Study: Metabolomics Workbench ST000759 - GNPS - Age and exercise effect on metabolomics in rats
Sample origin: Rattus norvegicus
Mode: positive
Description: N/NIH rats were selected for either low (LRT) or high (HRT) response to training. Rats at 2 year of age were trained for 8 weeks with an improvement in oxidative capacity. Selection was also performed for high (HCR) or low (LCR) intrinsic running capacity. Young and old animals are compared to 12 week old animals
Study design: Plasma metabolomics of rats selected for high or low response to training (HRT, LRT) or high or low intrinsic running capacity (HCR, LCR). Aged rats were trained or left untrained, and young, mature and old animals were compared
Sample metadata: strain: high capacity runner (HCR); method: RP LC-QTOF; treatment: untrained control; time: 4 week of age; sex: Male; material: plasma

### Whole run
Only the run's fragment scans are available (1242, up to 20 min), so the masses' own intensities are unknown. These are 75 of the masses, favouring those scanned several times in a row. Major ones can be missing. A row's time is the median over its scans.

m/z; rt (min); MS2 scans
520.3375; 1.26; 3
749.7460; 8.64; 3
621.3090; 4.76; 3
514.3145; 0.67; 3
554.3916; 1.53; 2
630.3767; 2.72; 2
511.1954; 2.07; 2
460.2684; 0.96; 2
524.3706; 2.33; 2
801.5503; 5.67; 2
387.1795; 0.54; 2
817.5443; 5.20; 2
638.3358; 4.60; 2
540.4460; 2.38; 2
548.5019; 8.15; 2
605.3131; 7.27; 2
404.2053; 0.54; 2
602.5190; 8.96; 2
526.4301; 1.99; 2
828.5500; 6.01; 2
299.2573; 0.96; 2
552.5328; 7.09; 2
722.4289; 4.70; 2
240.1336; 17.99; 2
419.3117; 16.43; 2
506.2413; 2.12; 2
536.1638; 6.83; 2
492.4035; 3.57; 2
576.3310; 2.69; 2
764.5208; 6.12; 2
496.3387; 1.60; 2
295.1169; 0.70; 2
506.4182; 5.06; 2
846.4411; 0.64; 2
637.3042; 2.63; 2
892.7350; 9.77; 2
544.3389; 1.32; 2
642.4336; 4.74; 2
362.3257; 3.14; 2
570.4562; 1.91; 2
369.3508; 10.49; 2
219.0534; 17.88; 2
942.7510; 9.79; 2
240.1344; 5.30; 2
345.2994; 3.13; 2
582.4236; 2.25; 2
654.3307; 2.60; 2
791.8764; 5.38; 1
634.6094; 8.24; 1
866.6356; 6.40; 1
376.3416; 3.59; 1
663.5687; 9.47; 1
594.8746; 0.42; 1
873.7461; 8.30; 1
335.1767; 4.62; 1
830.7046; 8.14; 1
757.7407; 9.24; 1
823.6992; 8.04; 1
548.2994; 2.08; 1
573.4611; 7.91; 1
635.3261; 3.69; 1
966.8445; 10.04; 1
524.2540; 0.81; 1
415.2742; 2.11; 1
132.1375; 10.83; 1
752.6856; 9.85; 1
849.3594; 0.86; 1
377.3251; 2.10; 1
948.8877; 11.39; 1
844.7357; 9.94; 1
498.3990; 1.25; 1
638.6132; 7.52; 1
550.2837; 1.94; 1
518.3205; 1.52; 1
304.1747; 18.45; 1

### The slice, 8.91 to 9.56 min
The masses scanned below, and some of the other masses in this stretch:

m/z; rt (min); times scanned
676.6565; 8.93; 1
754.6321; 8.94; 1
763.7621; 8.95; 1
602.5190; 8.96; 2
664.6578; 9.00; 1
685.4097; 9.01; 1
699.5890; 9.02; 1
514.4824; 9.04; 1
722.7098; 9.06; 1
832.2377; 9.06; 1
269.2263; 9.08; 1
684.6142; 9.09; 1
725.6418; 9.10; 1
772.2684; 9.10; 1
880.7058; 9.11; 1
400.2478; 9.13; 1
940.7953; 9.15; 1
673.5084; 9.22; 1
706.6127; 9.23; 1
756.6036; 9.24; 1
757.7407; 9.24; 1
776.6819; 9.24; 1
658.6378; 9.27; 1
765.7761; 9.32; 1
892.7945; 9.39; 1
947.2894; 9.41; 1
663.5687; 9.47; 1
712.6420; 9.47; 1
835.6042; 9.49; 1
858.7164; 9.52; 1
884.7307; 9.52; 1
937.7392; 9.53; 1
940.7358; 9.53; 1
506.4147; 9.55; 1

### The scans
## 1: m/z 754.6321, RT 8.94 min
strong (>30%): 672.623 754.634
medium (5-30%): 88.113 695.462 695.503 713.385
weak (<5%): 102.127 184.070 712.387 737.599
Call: Fragments with one fitting formula: 102.127 C6H16N+. Formula candidates: C48H84NO5+ 0.11. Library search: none.

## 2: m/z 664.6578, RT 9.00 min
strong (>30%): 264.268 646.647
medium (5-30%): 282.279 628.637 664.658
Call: Lipid: Cer 18:1;O2/25:0 (C43H85NO3, [M+H]+). Double-bond positions are not determined.
Annotated peaks: 264.268 C18H34N+ | 282.279 C18H36NO+ | 628.637 C43H82NO+ | 646.647 C43H84NO2+ | 664.658 C43H86NO3+ precursor

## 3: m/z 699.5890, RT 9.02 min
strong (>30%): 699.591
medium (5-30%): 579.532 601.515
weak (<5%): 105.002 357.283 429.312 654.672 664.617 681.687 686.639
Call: Likely inorganic or metal-containing ion. Estimated probability 0.80.

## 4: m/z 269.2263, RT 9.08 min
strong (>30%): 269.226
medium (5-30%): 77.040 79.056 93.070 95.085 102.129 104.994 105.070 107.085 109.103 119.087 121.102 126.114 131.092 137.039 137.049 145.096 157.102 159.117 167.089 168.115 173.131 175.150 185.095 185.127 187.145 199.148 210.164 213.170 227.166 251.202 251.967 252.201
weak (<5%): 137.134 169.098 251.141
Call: Ion formula probably C20H29+.

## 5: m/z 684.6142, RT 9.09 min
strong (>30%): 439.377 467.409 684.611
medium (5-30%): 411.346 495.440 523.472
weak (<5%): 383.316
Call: Lipid: TG 38:0 (C41H78O6, [M+NH4]+). Only the total of carbons and double bonds is known.
Annotated peaks: 383.316 C23H43O4+ | 411.346 C25H47O4+ | 439.377 C27H51O4+ | 467.409 C29H55O4+ | 495.440 C31H59O4+ | 523.472 C33H63O4+ | 684.611 C41H82NO6+ precursor

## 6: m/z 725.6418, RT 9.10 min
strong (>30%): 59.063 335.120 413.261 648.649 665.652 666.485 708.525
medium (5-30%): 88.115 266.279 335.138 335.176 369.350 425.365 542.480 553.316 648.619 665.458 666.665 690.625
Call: Ion formula probably C43H85N2O6+. This ion alone may not settle the call.

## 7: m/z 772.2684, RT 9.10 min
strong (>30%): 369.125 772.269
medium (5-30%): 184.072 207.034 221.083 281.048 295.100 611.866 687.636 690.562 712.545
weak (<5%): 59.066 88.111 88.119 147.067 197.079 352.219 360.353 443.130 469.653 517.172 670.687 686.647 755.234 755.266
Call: Likely siloxane background ion. Estimated probability 0.95.

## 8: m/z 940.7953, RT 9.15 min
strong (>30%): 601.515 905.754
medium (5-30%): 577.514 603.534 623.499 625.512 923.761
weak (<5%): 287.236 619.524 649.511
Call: Ion formula probably C59H106NO7+. A better scan would help confirm this.

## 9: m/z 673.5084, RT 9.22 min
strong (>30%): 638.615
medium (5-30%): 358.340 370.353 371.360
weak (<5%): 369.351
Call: Likely inorganic or metal-containing ion. Estimated probability 0.80.

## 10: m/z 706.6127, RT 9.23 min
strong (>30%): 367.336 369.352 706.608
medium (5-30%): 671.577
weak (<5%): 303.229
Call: Lipid CE 20:4;O (C47H76O3, [M+NH4]+); chains and positions are not fixed. Estimated probability 0.97.
Annotated peaks: 367.336 C27H43+ | 369.352 C27H45+ | 671.577 C47H75O2+ | 706.608 C47H80NO3+ precursor

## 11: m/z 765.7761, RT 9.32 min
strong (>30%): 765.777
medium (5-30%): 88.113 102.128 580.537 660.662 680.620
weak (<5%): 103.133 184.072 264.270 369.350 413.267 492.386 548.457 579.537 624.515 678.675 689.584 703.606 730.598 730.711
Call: Fragments with one fitting formula: 102.128 C6H16N+, 88.113 C5H14N+. No formula scored well. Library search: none.

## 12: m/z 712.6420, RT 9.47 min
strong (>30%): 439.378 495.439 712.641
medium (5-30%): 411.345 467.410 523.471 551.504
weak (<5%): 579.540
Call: [M+NH4]+ of TG 40:0, C43H82O6 (rule-based lipid annotation). Sum composition; the individual chains are not resolved.
Annotated peaks: 411.345 C25H47O4+ | 439.378 C27H51O4+ | 467.410 C29H55O4+ | 495.439 C31H59O4+ | 523.471 C33H63O4+ | 551.504 C35H67O4+ | 712.641 C43H86NO6+ precursor

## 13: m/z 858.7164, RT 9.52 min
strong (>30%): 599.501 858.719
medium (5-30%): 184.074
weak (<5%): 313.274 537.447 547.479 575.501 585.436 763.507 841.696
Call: Ion formula probably C53H96NO7+. This ion alone may not settle the call. Estimated probability 0.61.
Annotated peaks: 313.274 C19H37O3+ | 575.501 C37H67O4+ | 599.501 C39H67O4+ | 841.696 C53H93O7+ | 858.719 C53H96NO7+ precursor

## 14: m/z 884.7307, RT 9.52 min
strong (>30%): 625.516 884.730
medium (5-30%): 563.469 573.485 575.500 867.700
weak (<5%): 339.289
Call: Ion formula probably C55H98NO7+.
Annotated peaks: 339.289 C21H39O3+ | 563.469 C35H63O5+ | 573.485 C37H65O4+ | 625.516 C41H69O4+ | 884.730 C55H98NO7+ precursor

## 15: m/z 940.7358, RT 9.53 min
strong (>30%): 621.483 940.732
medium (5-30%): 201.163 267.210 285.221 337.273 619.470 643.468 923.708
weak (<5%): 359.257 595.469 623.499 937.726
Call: Level 3: TG 58:12 | C61H94O6 | [M+NH4]+. Sum composition; the individual chains are not resolved.
Annotated peaks: 201.163 C15H21+ | 267.210 C20H27+ | 285.221 C20H29O+ | 337.273 C21H37O3+ | 359.257 C23H35O3+ | 619.470 C41H63O4+ | 923.708 C61H95O6+ | 940.732 C61H98NO6+ precursor

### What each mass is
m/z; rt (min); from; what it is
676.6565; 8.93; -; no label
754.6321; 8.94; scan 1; no label
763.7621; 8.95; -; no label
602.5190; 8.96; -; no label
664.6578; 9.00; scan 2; Cer 18:1;O2/25:0, C43H85NO3 [M+H]+
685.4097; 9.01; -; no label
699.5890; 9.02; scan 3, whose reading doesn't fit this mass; no label
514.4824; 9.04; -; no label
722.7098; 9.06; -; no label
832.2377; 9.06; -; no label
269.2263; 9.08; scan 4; tentatively C20H29+
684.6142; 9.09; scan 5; TG 38:0, C41H78O6 [M+NH4]+
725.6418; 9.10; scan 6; tentatively C43H85N2O6+
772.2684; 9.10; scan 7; probably a siloxane background ion
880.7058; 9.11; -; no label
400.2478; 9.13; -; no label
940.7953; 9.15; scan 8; tentatively C59H106NO7+
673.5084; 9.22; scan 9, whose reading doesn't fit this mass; no label
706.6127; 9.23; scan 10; CE 20:4;O, C47H76O3 [M+NH4]+
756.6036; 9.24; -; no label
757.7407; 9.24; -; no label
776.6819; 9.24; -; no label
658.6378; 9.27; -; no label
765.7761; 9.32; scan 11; no label
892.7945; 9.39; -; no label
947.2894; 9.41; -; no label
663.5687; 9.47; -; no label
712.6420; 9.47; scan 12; TG 40:0, C43H82O6 [M+NH4]+
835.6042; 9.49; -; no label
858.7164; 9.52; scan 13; tentatively C53H96NO7+
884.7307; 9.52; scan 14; tentatively C55H98NO7+
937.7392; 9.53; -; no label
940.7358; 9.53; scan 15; TG 58:12, C61H94O6 [M+NH4]+
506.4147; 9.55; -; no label